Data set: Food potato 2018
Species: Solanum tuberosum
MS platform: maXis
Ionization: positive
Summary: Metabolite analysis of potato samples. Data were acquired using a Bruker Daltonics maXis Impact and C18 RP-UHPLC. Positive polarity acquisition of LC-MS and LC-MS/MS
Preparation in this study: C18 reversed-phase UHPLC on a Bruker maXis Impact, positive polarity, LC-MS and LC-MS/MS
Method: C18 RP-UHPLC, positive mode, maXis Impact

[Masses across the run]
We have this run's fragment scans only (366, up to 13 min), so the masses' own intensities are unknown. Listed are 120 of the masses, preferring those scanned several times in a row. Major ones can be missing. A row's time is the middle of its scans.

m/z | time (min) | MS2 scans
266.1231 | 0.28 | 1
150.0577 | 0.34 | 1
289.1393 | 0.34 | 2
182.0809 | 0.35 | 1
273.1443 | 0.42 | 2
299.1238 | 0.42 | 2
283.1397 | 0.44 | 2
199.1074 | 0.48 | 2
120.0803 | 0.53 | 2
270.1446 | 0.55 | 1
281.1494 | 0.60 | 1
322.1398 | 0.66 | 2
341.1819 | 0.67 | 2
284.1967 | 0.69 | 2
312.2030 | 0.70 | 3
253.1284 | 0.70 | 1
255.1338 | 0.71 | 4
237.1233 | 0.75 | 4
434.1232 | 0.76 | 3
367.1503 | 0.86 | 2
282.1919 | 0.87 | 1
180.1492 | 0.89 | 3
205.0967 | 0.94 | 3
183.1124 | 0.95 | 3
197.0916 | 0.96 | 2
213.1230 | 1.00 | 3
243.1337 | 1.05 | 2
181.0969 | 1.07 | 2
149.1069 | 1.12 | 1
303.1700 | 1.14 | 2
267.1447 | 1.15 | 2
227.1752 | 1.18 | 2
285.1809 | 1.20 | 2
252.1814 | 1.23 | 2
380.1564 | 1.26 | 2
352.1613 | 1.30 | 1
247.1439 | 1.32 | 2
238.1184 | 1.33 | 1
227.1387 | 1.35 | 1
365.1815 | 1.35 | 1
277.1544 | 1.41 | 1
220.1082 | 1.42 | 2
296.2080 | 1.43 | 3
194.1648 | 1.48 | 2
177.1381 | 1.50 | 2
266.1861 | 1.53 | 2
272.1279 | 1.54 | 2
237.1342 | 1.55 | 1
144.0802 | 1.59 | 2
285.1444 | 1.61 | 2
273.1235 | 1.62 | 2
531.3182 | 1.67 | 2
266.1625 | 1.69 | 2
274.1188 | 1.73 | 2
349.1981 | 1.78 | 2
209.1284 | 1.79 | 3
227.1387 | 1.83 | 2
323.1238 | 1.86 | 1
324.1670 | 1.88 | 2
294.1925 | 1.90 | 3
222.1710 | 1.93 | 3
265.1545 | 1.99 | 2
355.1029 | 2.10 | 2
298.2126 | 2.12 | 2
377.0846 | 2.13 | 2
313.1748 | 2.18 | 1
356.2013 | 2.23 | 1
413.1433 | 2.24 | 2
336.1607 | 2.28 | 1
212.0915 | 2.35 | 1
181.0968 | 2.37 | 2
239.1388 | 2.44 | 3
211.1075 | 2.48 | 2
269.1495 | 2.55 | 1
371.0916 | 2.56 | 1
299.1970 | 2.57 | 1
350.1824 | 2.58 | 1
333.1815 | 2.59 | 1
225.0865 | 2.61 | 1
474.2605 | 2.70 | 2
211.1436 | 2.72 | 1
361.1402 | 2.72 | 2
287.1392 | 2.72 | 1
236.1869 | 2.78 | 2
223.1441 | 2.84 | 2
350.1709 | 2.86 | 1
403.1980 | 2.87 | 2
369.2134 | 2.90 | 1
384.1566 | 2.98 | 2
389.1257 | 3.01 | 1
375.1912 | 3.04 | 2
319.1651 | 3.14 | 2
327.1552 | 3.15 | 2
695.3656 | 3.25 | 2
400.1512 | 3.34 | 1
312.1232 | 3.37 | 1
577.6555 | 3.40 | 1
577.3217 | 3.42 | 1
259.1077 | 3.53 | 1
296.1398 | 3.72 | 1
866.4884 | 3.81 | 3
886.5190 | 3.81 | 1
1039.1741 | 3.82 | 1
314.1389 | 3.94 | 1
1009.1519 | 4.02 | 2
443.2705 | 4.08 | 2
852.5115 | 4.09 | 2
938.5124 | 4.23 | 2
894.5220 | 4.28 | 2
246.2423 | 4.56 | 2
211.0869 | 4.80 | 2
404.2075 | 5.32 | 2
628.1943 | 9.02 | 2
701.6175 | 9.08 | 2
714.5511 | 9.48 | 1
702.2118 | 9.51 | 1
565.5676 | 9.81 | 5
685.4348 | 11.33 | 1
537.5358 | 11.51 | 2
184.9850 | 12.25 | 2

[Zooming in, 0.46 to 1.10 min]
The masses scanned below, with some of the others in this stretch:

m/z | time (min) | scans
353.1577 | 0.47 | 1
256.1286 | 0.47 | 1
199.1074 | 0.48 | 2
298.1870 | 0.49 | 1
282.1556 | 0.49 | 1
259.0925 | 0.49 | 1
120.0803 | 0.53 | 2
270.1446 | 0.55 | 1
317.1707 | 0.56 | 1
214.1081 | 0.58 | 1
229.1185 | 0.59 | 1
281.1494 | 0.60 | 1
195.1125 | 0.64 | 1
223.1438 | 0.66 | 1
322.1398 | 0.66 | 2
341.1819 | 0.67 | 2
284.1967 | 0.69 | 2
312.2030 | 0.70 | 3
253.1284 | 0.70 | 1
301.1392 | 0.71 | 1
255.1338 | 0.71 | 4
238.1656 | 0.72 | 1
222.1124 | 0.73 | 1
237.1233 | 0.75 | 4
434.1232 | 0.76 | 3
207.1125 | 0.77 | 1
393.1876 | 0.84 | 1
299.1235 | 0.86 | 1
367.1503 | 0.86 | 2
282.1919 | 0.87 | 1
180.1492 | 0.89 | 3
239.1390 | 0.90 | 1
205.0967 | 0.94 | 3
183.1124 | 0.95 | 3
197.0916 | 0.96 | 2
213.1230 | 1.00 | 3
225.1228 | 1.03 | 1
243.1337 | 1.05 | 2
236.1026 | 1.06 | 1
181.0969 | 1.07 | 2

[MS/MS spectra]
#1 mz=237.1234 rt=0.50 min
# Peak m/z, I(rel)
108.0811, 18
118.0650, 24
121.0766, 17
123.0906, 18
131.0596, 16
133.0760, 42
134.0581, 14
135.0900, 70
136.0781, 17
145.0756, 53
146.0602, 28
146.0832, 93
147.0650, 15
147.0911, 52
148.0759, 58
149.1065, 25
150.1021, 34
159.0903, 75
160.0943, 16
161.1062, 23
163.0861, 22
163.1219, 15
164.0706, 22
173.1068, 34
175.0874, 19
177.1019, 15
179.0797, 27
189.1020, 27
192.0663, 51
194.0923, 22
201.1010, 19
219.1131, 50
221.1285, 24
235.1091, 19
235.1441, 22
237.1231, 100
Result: Ion formula probably C12H17N2O3+. (p = 0.84).
Peak formulas, by exact mass:
- 108.0811 C7H10N+
- 118.0650 C8H8N+
- 121.0766 C7H9N2+
- 123.0906 C7H11N2+
- 131.0596 C8H7N2+
- 133.0760 C8H9N2+
- 135.0900 C8H11N2+
- 145.0756 C9H9N2+ (loss of C3H8O3)
- 146.0602 C9H8NO+ (loss of C3H9NO2)
- 146.0832 C9H10N2+•
- 147.0911 C9H11N2+ (loss of C3H6O3)
- 148.0759 C9H10NO+ (loss of C3H7NO2)
- 149.1065 C9H13N2+ (loss of C3H4O3)
- 159.0903 C10H11N2+ (loss of C2H6O3)
- 161.1062 C10H13N2+ (loss of C2H4O3)
- 163.0861 C9H11N2O+ (loss of C3H6O2)
- 163.1219 C10H15N2+ (loss of C2H2O3)
- 164.0706 C9H10NO2+ (loss of C3H7NO)
- 173.1068 C11H13N2+ (loss of CH2O2 + H2O)
- 177.1019 C10H13N2O+ (loss of C2H4O2)
- 179.0797 C9H11N2O2+ (loss of C3H6O)
- 189.1020 C11H13N2O+ (loss of CH4O2)
- 194.0923 C11H14O3+•
- 201.1010 C12H13N2O+ (loss of 2 H2O)
- 219.1131 C12H15N2O2+ (loss of H2O)
- 237.1231 C12H17N2O3+ (precursor)

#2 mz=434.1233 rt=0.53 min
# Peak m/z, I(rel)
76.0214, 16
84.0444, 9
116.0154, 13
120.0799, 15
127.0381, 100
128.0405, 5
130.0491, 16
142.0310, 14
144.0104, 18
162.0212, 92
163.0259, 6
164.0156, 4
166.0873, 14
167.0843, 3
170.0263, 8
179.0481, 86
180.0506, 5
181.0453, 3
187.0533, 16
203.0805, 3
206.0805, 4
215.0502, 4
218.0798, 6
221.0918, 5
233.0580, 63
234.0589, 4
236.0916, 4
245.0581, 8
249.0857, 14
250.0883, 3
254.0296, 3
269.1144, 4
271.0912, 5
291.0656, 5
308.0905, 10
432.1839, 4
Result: Likely formula C16H23N3O9S ([M+H]+, ion C16H24N3O9S+). (p = 0.95). Class: Carboxylic acids and derivatives.
Peak formulas, by exact mass:
- 76.0214 C2H6NS+
- 84.0444 C4H6NO+
- 116.0154 C4H6NOS+
- 120.0799 C8H10N+
- 127.0381 C6H7O3+
- 130.0491 C5H8NO3+
- 142.0310 C6H8NOS+
- 144.0104 C5H6NO2S+
- 162.0212 C5H8NO3S+
- 164.0156 C8H6NOS+
- 170.0263 C7H8NO2S+
- 218.0798 C12H12NO3+
- 221.0918 C11H13N2O3+
- 245.0581 C9H13N2O4S+
- 249.0857 C12H13N2O4+
- 271.0912 C11H15N2O6+
- 308.0905 C10H18N3O6S+

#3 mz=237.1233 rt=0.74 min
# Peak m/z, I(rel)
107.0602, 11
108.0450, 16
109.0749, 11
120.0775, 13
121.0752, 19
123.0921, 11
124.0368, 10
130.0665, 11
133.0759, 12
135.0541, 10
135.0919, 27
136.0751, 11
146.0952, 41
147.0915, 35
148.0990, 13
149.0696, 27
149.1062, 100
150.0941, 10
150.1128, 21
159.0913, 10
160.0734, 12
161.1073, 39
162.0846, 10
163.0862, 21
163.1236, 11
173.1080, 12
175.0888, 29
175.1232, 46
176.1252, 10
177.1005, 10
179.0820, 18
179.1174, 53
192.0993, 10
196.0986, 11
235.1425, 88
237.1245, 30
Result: Ion formula C12H17N2O3+; adduct and structure open. (p = 0.99).
Peak formulas, by exact mass:
- 107.0602 C6H7N2+
- 108.0450 C6H6NO+
- 109.0749 C6H9N2+
- 121.0752 C7H9N2+
- 123.0921 C7H11N2+
- 133.0759 C8H9N2+
- 135.0541 C7H7N2O+
- 135.0919 C8H11N2+
- 136.0751 C8H10NO+
- 146.0952 C10H12N+ (loss of C2H5NO3)
- 147.0915 C9H11N2+ (loss of C3H6O3)
- 149.0696 C8H9N2O+ (loss of C4H8O2)
- 149.1062 C9H13N2+ (loss of C3H4O3)
- 159.0913 C10H11N2+ (loss of C2H6O3)
- 161.1073 C10H13N2+ (loss of C2H4O3)
- 163.0862 C9H11N2O+ (loss of C3H6O2)
- 163.1236 C10H15N2+ (loss of C2H2O3)
- 175.1232 C11H15N2+ (loss of CH2O3)
- 177.1005 C10H13N2O+ (loss of C2H4O2)
- 179.0820 C9H11N2O2+ (loss of C3H6O)
- 179.1174 C10H15N2O+ (loss of C2H2O2)
- 237.1245 C12H17N2O3+ (precursor)

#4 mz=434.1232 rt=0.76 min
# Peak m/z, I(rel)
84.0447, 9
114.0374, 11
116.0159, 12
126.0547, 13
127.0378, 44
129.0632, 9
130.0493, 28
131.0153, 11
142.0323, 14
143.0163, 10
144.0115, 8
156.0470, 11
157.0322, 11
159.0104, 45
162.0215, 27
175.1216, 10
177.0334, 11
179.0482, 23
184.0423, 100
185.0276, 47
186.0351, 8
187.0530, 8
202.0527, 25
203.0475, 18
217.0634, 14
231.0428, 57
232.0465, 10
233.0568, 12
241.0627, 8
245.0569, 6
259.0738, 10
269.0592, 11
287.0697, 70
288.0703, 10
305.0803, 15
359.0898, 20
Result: Likely formula C16H23N3O9S ([M+H]+, ion C16H24N3O9S+). (p = 0.76). Class: Carboxylic acids and derivatives.
Peak formulas, by exact mass:
- 84.0447 C4H6NO+
- 114.0374 C5H8NS+
- 116.0159 C4H6NOS+
- 126.0547 C6H8NO2+
- 127.0378 C6H7O3+
- 130.0493 C5H8NO3+
- 131.0153 C5H7O2S+
- 142.0323 C6H8NOS+
- 143.0163 C6H7O2S+
- 144.0115 C5H6NO2S+
- 156.0470 C7H10NOS+
- 159.0104 C6H7O3S+
- 162.0215 C5H8NO3S+
- 175.1216 C11H15N2+
- 184.0423 C8H10NO2S+
- 185.0276 C4H9O8+
- 202.0527 C8H12NO3S+
- 231.0428 C8H11N2O4S+
- 233.0568 C8H13N2O4S+
- 241.0627 C10H13N2O3S+
- 245.0569 C9H13N2O4S+
- 259.0738 C10H15N2O4S+
- 287.0697 C11H15N2O5S+
- 305.0803 C11H17N2O6S+
- 359.0898 C14H19N2O7S+ (loss of C2H5NO2)

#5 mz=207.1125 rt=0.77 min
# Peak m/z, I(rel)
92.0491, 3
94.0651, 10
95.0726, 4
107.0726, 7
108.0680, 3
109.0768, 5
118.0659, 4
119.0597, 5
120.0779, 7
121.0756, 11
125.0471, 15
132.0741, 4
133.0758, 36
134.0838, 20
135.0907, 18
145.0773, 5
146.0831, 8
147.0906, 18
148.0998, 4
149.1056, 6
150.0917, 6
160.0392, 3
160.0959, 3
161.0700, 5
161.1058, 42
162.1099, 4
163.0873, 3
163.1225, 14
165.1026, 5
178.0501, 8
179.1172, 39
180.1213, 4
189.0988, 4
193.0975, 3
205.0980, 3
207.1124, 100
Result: Likely formula C11H14N2O2 ([M+H]+, ion C11H15N2O2+). (p = 0.98).
Peak formulas, by exact mass:
- 92.0491 C6H6N+
- 94.0651 C6H8N+
- 107.0726 C7H9N+•
- 109.0768 C6H9N2+ (loss of C5H6O2)
- 118.0659 C8H8N+ (loss of C3H7NO2)
- 119.0597 C7H7N2+ (loss of C4H8O2)
- 121.0756 C7H9N2+ (loss of C4H6O2)
- 125.0471 C6H7NO2+•
- 133.0758 C8H9N2+ (loss of C3H6O2)
- 134.0838 C8H10N2+•
- 135.0907 C8H11N2+ (loss of C3H4O2)
- 146.0831 C9H10N2+•
- 147.0906 C9H11N2+ (loss of C2H4O2)
- 149.1056 C9H13N2+ (loss of C2H2O2)
- 150.0917 C9H12NO+ (loss of C2H3NO)
- 161.0700 C9H9N2O+ (loss of C2H6O)
- 161.1058 C10H13N2+ (loss of CH2O2)
- 163.1225 C10H15N2+ (loss of CO2)
- 165.1026 C9H13N2O+ (loss of C2H2O)
- 179.1172 C10H15N2O+ (loss of CO)
- 193.0975 C10H13N2O2+ (loss of CH2)
- 207.1124 C11H15N2O2+ (precursor)

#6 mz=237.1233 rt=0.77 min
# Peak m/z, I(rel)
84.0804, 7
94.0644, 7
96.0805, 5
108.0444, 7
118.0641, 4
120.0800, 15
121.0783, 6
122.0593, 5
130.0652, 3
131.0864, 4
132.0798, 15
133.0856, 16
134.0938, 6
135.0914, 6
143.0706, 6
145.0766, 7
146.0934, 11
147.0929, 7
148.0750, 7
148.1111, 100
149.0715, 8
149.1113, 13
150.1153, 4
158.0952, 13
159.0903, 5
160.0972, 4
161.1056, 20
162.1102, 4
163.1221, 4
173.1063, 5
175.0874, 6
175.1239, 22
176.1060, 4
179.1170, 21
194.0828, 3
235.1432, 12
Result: Likely formula C12H16N2O3 ([M+H]+, ion C12H17N2O3+). (p = 0.81).
Peak formulas, by exact mass:
- 84.0804 C5H10N+
- 94.0644 C6H8N+
- 96.0805 C6H10N+
- 108.0444 C6H6NO+
- 120.0800 C8H10N+
- 122.0593 C7H8NO+
- 132.0798 C9H10N+
- 135.0914 C8H11N2+
- 143.0706 C7H11O3+ (loss of C5H6N2)
- 145.0766 C9H9N2+ (loss of C3H8O3)
- 148.0750 C9H10NO+ (loss of C3H7NO2)
- 148.1111 C10H14N+ (loss of C2H3NO3)
- 149.0715 C8H9N2O+ (loss of C4H8O2)
- 158.0952 C11H12N+ (loss of CH5NO3)
- 159.0903 C10H11N2+ (loss of C2H6O3)
- 161.1056 C10H13N2+ (loss of C2H4O3)
- 163.1221 C10H15N2+ (loss of C2H2O3)
- 173.1063 C11H13N2+ (loss of CH2O2 + H2O)
- 176.1060 C11H14NO+ (loss of CH3NO2)
- 179.1170 C10H15N2O+ (loss of C2H2O2)

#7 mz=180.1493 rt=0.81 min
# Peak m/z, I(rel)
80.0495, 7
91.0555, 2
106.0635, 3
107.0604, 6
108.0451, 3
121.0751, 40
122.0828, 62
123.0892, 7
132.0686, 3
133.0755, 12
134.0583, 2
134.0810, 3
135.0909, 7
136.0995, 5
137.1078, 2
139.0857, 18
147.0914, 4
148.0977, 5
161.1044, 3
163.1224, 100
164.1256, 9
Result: Likely formula C10H17N3 ([M+H]+, ion C10H18N3+). (p = 0.95).
Peak formulas, by exact mass:
- 80.0495 C5H6N+
- 107.0604 C6H7N2+ (loss of C4H11N)
- 121.0751 C7H9N2+ (loss of C3H9N)
- 122.0828 C7H10N2+•
- 135.0909 C8H11N2+ (loss of C2H7N)
- 163.1224 C10H15N2+ (loss of NH3)

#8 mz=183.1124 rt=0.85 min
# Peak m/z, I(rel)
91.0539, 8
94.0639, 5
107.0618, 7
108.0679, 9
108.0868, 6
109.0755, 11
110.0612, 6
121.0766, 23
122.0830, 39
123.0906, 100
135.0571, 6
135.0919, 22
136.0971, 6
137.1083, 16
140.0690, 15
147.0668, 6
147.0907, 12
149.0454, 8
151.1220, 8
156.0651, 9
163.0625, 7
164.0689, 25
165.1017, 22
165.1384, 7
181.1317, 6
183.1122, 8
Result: Likely formula C9H14N2O2 ([M+H]+, ion C9H15N2O2+). (p = 0.86). Class: Diazines.
Peak formulas, by exact mass:
- 91.0539 C7H7+ (loss of C2H8N2O2)
- 94.0639 C6H8N+ (loss of C3H7NO2)
- 109.0755 C6H9N2+ (loss of C3H6O2)
- 121.0766 C7H9N2+ (loss of C2H6O2)
- 122.0830 C7H10N2+•
- 123.0906 C7H11N2+ (loss of C2H4O2)
- 135.0919 C8H11N2+ (loss of CH4O2)
- 140.0690 C7H10NO2+ (loss of C2H5N)
- 147.0907 C9H11N2+ (loss of 2 H2O)
- 165.1017 C9H13N2O+ (loss of H2O)
- 183.1122 C9H15N2O2+ (precursor)
Structure candidates for C9H14N2O2 [M+H]+, most likely first:
- Cc1cnc(C)c(CC(O)CO)n1 (in silico) (0.06)
- Cc1cnc(CC(O)CO)c(C)n1 (in silico) (0.04)
- 3-(5,6-dimethylpyrazin-2-yl)propane-1,2-diol, Cc1ncc(CC(O)CO)nc1C (in silico) (0.04)
- not listed (0.86)

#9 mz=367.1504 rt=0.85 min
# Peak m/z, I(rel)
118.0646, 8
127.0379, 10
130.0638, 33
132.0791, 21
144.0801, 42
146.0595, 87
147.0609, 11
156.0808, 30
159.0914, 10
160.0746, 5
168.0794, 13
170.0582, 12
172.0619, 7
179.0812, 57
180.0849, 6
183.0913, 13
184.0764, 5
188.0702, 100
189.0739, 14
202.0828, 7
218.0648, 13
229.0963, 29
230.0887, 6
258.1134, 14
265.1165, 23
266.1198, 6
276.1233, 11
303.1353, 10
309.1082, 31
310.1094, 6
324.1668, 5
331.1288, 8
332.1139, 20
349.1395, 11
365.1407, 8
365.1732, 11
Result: Formula C17H22N2O7, ion [M+H]+. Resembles 1-beta-D-Glucopyranosyl-L-tryptophan (NC(Cc1cn(C2OC(CO)C(O)C(O)C2O)c2ccccc12)C(=O)O) but not peak for peak; possibly an isomer. Belongs to Nucleosides, nucleotides, and analogues / Nucleoside and nucleotide analogues.
Peak formulas, by exact mass:
- 118.0646 C8H8N+
- 130.0638 C9H8N+
- 132.0791 C9H10N+
- 144.0801 C10H10N+
- 146.0595 C9H8NO+
- 156.0808 C11H10N+
- 159.0914 C10H11N2+
- 160.0746 C10H10NO+
- 168.0794 C12H10N+
- 170.0582 C11H8NO+
- 183.0913 C12H11N2+
- 184.0764 C12H10NO+
- 188.0702 C11H10NO2+
- 218.0648 C8H12NO6+
- 229.0963 C13H13N2O2+
- 258.1134 C15H16NO3+
- 276.1233 C15H18NO4+ (loss of C2H5NO3)
- 332.1139 C17H18NO6+ (loss of H2O + NH3)

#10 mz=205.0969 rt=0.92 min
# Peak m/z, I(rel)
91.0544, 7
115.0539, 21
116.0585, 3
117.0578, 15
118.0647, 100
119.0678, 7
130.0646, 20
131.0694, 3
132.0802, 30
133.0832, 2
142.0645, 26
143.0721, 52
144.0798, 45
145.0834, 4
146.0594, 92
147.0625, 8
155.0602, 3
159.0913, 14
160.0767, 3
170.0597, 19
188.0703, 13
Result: [M+H]+, C11H12N2O2, NC(Cc1c[nH]c2ccccc12)C(=O)O, Tryptophan [level 2]. Compound class: Organoheterocyclic compounds / Indoles and derivatives.
Peak formulas, by exact mass:
- 91.0544 C7H7+
- 115.0539 C9H7+ (loss of C2H6N2O2)
- 117.0578 C8H7N+•
- 118.0647 C8H8N+ (piece *c1c[nH]c2ccccc12)
- 130.0646 C9H8N+ indolylmethyl (quinolinium)
- 132.0802 C9H10N+ (piece *Cc1c[nH]c2ccccc12)
- 142.0645 C10H8N+ (loss of CH5NO2)
- 143.0721 C10H9N+•
- 144.0798 C10H10N+ (loss of CH3NO2)
- 146.0594 C9H8NO+ (loss of C2H5NO)
- 159.0913 C10H11N2+ tryptophan immonium
- 170.0597 C11H8NO+ (loss of H2O + NH3)
- 188.0703 C11H10NO2+ (loss of NH3)

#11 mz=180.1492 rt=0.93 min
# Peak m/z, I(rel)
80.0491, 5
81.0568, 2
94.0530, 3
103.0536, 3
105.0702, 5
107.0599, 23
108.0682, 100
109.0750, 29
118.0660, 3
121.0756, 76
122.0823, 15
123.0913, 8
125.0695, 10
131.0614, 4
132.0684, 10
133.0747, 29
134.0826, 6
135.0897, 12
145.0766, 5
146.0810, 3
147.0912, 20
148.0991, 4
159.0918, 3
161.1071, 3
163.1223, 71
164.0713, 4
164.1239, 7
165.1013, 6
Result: Likely formula C10H17N3 ([M+H]+, ion C10H18N3+). (p = 0.87).
Peak formulas, by exact mass:
- 80.0491 C5H6N+
- 105.0702 C8H9+ (loss of C2H9N3)
- 107.0599 C6H7N2+ (loss of C4H11N)
- 108.0682 C6H8N2+•
- 109.0750 C6H9N2+ (loss of C4H9N)
- 121.0756 C7H9N2+ (loss of C3H9N)
- 122.0823 C7H10N2+•
- 123.0913 C7H11N2+ (loss of C3H7N)
- 163.1223 C10H15N2+ (loss of NH3)

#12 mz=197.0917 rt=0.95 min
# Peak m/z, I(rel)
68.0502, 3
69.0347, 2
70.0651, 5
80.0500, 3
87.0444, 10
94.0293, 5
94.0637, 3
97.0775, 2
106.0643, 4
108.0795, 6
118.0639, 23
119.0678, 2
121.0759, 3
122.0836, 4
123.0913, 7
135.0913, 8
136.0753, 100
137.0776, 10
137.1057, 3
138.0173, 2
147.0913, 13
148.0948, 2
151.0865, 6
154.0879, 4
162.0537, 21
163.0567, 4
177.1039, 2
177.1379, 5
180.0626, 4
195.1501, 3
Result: Likely formula C9H12N2O3 ([M+H]+, ion C9H13N2O3+). (p = 0.89).
Peak formulas, by exact mass:
- 70.0651 C4H8N+
- 87.0444 C4H7O2+
- 94.0293 C5H4NO+
- 106.0643 C7H8N+ (loss of C2H5NO3)
- 108.0795 C7H10N+ (loss of C2H3NO3)
- 118.0639 C8H8N+ (loss of CH5NO3)
- 123.0913 C7H11N2+ (loss of C2H2O3)
- 135.0913 C8H11N2+ (loss of CH2O3)
- 136.0753 C8H10NO+ (loss of CH3NO2)
- 151.0865 C8H11N2O+ (loss of CH2O2)
- 162.0537 C9H8NO2+ (loss of H2O + NH3)

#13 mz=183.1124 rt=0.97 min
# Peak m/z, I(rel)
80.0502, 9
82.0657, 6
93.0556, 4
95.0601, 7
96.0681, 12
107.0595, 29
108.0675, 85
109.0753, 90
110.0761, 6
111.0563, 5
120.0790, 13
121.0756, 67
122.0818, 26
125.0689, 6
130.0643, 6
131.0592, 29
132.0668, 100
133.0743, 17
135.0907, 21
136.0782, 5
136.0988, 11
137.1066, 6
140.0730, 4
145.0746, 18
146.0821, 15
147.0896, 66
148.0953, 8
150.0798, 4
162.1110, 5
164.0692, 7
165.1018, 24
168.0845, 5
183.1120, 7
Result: Likely formula C9H14N2O2 ([M+H]+, ion C9H15N2O2+). (p = 0.98). Class: Diazines.
Peak formulas, by exact mass:
- 80.0502 C5H6N+
- 82.0657 C5H8N+
- 95.0601 C5H7N2+ (loss of C4H8O2)
- 107.0595 C6H7N2+ (loss of C3H8O2)
- 108.0675 C6H8N2+•
- 109.0753 C6H9N2+ (loss of C3H6O2)
- 121.0756 C7H9N2+ (loss of C2H6O2)
- 130.0643 C9H8N+ (loss of 2 H2O + NH3)
- 131.0592 C8H7N2+
- 132.0668 C8H8N2+•
- 133.0743 C8H9N2+
- 135.0907 C8H11N2+ (loss of CH4O2)
- 136.0988 C8H12N2+•
- 137.1066 C8H13N2+ (loss of CH2O2)
- 146.0821 C9H10N2+•
- 165.1018 C9H13N2O+ (loss of H2O)
- 183.1120 C9H15N2O2+ (precursor)

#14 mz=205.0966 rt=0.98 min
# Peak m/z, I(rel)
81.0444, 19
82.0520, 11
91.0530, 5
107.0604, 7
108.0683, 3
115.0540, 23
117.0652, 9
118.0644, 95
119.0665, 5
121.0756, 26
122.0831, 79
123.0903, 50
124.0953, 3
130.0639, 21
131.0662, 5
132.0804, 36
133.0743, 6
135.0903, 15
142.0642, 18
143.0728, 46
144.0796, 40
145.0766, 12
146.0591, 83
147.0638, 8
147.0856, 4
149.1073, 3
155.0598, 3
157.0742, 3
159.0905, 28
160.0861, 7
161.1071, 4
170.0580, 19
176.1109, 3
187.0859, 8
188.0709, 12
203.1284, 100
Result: Ion formula C11H13N2O2+; adduct and structure open. (p = 1.00).
Peak formulas, by exact mass:
- 81.0444 C4H5N2+
- 91.0530 C7H7+
- 107.0604 C6H7N2+ (loss of C5H6O2)
- 115.0540 C9H7+ (loss of C2H6N2O2)
- 117.0652 C4H9N2O2+ (loss of C7H4)
- 118.0644 C8H8N+ (loss of C3H5NO2)
- 121.0756 C7H9N2+ (loss of C4H4O2)
- 122.0831 C7H10N2+•
- 123.0903 C7H11N2+ (loss of C4H2O2)
- 130.0639 C9H8N+ (loss of C2H5NO2)
- 132.0804 C9H10N+ (loss of C2H3NO2)
- 135.0903 C8H11N2+ (loss of C3H2O2)
- 142.0642 C10H8N+ (loss of CH5NO2)
- 143.0728 C10H9N+•
- 144.0796 C10H10N+ (loss of CH3NO2)
- 146.0591 C9H8NO+ (loss of C2H5NO)
- 159.0905 C10H11N2+ (loss of CH2O2)
- 187.0859 C11H11N2O+ (loss of H2O)
- 188.0709 C11H10NO2+ (loss of NH3)

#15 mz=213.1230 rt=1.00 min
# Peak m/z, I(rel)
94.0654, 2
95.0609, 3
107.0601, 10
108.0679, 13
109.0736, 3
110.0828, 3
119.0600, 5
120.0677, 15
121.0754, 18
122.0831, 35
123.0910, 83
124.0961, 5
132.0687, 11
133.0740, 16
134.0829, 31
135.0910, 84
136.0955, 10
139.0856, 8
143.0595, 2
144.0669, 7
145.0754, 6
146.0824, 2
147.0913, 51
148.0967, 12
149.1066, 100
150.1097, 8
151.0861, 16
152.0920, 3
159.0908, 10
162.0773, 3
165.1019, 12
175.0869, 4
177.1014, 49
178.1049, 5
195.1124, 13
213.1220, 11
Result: Likely formula C10H16N2O3 ([M+H]+, ion C10H17N2O3+). (p = 0.98). Class: Diazines.
Peak formulas, by exact mass:
- 107.0601 C6H7N2+
- 108.0679 C6H8N2+•
- 119.0600 C7H7N2+
- 120.0677 C7H8N2+•
- 121.0754 C7H9N2+ (loss of C3H8O3)
- 122.0831 C7H10N2+•
- 123.0910 C7H11N2+ (loss of C3H6O3)
- 132.0687 C8H8N2+•
- 134.0829 C8H10N2+•
- 135.0910 C8H11N2+ (loss of C2H6O3)
- 139.0856 C7H11N2O+ (loss of C3H6O2)
- 145.0754 C9H9N2+
- 147.0913 C9H11N2+
- 149.1066 C9H13N2+ (loss of CH2O2 + H2O)
- 151.0861 C8H11N2O+ (loss of C2H6O2)
- 159.0908 C10H11N2+ (loss of 3 H2O)
- 165.1019 C9H13N2O+ (loss of CH4O2)
- 177.1014 C10H13N2O+ (loss of 2 H2O)
- 195.1124 C10H15N2O2+ (loss of H2O)
- 213.1220 C10H17N2O3+ (precursor)
Structure candidates for C10H16N2O3 [M+H]+, most likely first:
- 4-(5,6-dimethylpyrazin-2-yl)butane-1,2,3-triol, Cc1ncc(CC(O)C(O)CO)nc1C (0.13)
- Cc1cnc(C)c(CC(O)C(O)CO)n1 (in silico) (0.06)
- Cc1cnc(CC(O)C(O)CO)c(C)n1 (in silico) (0.03)
- not listed (0.78)

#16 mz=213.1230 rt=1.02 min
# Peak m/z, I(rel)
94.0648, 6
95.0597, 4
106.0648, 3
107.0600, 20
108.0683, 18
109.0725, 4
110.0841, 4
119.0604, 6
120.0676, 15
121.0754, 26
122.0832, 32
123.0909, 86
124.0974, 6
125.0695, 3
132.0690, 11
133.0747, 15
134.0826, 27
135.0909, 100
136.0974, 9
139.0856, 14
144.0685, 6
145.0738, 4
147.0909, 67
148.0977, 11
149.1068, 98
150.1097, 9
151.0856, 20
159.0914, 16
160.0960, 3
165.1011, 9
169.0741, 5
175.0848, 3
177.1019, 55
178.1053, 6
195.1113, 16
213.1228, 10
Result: Likely formula C10H16N2O3 ([M+H]+, ion C10H17N2O3+). (p = 0.98). Class: Diazines.
Peak formulas, by exact mass:
- 94.0648 C6H8N+
- 107.0600 C6H7N2+
- 108.0683 C6H8N2+•
- 119.0604 C7H7N2+
- 120.0676 C7H8N2+•
- 121.0754 C7H9N2+ (loss of C3H8O3)
- 122.0832 C7H10N2+•
- 123.0909 C7H11N2+ (loss of C3H6O3)
- 133.0747 C8H9N2+
- 134.0826 C8H10N2+•
- 135.0909 C8H11N2+ (loss of C2H6O3)
- 136.0974 C5H14NO3+ (loss of C5H3N)
- 139.0856 C7H11N2O+ (loss of C3H6O2)
- 147.0909 C9H11N2+
- 149.1068 C9H13N2+ (loss of CH2O2 + H2O)
- 151.0856 C8H11N2O+ (loss of C2H6O2)
- 159.0914 C10H11N2+ (loss of 3 H2O)
- 165.1011 C9H13N2O+ (loss of CH4O2)
- 177.1019 C10H13N2O+ (loss of 2 H2O)
- 195.1113 C10H15N2O2+ (loss of H2O)
- 213.1228 C10H17N2O3+ (precursor)
Structure candidates for C10H16N2O3 [M+H]+, most likely first:
- 4-(5,6-dimethylpyrazin-2-yl)butane-1,2,3-triol, Cc1ncc(CC(O)C(O)CO)nc1C (0.13)
- Cc1cnc(C)c(CC(O)C(O)CO)n1 (in silico) (0.06)
- Cc1cnc(CC(O)C(O)CO)c(C)n1 (in silico) (0.03)
- not listed (0.78)

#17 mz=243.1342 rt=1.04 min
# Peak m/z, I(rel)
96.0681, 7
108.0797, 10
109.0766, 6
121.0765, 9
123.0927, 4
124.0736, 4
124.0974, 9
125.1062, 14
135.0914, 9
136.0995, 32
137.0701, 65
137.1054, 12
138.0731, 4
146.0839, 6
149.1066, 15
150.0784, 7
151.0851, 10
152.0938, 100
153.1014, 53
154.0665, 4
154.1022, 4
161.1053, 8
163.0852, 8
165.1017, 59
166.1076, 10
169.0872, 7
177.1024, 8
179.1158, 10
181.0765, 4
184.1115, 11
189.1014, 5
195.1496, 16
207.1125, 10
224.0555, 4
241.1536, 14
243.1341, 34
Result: Likely formula C11H18N2O4 ([M+H]+, ion C11H19N2O4+). (p = 0.99). Class: Diazines.
Peak formulas, by exact mass:
- 108.0797 C7H10N+
- 109.0766 C6H9N2+
- 121.0765 C7H9N2+
- 125.1062 C7H13N2+
- 135.0914 C8H11N2+
- 136.0995 C8H12N2+•
- 137.0701 C7H9N2O+
- 149.1066 C9H13N2+ (loss of C2H6O4)
- 151.0851 C8H11N2O+ (loss of C3H8O3)
- 152.0938 C8H12N2O+•
- 153.1014 C8H13N2O+ (loss of C3H6O3)
- 163.0852 C9H11N2O+
- 165.1017 C9H13N2O+ (loss of C2H6O3)
- 177.1024 C10H13N2O+
- 189.1014 C11H13N2O+ (loss of 3 H2O)
- 207.1125 C11H15N2O2+ (loss of 2 H2O)
- 243.1341 C11H19N2O4+ (precursor)

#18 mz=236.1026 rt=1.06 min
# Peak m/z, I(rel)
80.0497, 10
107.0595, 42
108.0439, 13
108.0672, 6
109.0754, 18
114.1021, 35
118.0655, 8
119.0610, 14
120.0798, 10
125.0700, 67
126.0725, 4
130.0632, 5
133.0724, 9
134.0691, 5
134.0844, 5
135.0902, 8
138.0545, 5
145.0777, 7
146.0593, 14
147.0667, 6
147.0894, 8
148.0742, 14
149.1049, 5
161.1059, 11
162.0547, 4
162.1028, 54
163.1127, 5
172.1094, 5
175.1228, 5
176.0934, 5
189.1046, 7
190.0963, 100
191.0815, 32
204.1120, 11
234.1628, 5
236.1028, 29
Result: Ion formula probably C11H14N3O3+. (p = 0.62).
Peak formulas, by exact mass:
- 80.0497 C5H6N+
- 107.0595 C6H7N2+
- 108.0439 C6H6NO+
- 109.0754 C6H9N2+
- 118.0655 C8H8N+
- 119.0610 C7H7N2+
- 120.0798 C8H10N+
- 125.0700 C6H9N2O+
- 135.0902 C8H11N2+
- 138.0545 C7H8NO2+ (loss of C4H6N2O)
- 146.0593 C9H8NO+ (loss of C2H6N2O2)
- 148.0742 C9H10NO+ (loss of C2H4N2O2)
- 161.1059 C10H13N2+ (loss of CHNO3)
- 162.0547 C9H8NO2+ (loss of C2H6N2O)
- 162.1028 C9H12N3+ (loss of C2H2O3)
- 190.0963 C10H12N3O+ (loss of CH2O2)
- 191.0815 C10H11N2O2+ (loss of CH3NO)
- 236.1028 C11H14N3O3+ (precursor)

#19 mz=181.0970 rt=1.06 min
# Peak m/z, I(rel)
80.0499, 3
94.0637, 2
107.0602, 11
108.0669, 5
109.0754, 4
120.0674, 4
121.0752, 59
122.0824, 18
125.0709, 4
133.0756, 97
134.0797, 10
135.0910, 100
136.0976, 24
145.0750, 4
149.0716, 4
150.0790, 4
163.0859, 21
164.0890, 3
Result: Ion formula C9H13N2O2+; adduct and structure open. (p = 1.00).
Peak formulas, by exact mass:
- 107.0602 C6H7N2+ (loss of C3H6O2)
- 121.0752 C7H9N2+ (loss of C2H4O2)
- 122.0824 C7H10N2+•
- 125.0709 C6H9N2O+ (loss of C3H4O)
- 133.0756 C8H9N2+ (loss of CH4O2)
- 135.0910 C8H11N2+ (loss of CH2O2)
- 145.0750 C9H9N2+ (loss of 2 H2O)
- 163.0859 C9H11N2O+ (loss of H2O)

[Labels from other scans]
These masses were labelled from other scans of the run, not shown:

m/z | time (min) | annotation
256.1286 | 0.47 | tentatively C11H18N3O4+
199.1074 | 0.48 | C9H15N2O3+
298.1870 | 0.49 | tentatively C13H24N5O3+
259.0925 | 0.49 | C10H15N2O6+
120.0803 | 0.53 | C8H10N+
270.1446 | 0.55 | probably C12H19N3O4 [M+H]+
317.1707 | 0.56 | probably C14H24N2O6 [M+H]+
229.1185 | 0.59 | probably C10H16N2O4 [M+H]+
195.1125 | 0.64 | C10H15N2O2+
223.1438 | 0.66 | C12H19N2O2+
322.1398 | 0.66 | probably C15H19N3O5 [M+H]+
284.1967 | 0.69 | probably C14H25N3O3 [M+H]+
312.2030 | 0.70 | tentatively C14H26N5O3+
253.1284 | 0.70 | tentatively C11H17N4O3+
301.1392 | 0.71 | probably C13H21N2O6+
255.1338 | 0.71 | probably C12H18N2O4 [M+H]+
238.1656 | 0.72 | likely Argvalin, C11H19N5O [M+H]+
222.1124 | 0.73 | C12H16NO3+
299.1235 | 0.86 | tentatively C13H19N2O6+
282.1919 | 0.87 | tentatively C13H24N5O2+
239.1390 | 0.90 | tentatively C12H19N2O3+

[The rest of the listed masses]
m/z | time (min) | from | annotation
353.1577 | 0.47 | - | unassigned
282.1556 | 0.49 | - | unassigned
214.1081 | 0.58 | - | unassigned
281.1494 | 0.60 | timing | probably [M+H-2H2O]+ of the molecule that gives 317.1707 (C14H24N2O6)
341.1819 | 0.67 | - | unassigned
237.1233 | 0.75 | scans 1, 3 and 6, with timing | probably [M+H-H2O]+ of the molecule that gives 255.1338 (C12H18N2O4)
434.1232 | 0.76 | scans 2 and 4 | probably C16H23N3O9S [M+H]+
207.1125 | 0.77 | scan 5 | probably C11H14N2O2 [M+H]+
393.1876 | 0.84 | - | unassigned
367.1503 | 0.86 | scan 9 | tentatively 1-beta-D-Glucopyranosyl-L-tryptophan or an isomer, C17H22N2O7 [M+H]+
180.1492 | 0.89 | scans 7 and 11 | probably C10H17N3 [M+H]+
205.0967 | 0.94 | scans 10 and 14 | putatively Tryptophan, C11H12N2O2 [M+H]+
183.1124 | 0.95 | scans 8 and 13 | probably C9H14N2O2 [M+H]+
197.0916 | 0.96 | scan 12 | probably C9H12N2O3 [M+H]+
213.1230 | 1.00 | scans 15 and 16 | probably C10H16N2O3 [M+H]+
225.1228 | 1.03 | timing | probably [M+H-H2O]+ of the molecule that gives 243.1337 (C11H18N2O4)
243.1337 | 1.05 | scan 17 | probably C11H18N2O4 [M+H]+
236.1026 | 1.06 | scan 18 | tentatively C11H14N3O3+
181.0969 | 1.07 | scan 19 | C9H13N2O2+

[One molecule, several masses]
- At 0.56 min, 2 masses probably come from one molecule, C14H24N2O6: 317.1707 [M+H]+ and 281.1494 [M+H-2H2O]+.
- At 0.71 min, 2 masses probably come from one molecule, C12H18N2O4: 255.1338 [M+H]+ and 237.1233 [M+H-H2O]+.
- At 1.05 min, 2 masses probably come from one molecule, C11H18N2O4: 243.1337 [M+H]+ and 225.1228 [M+H-H2O]+.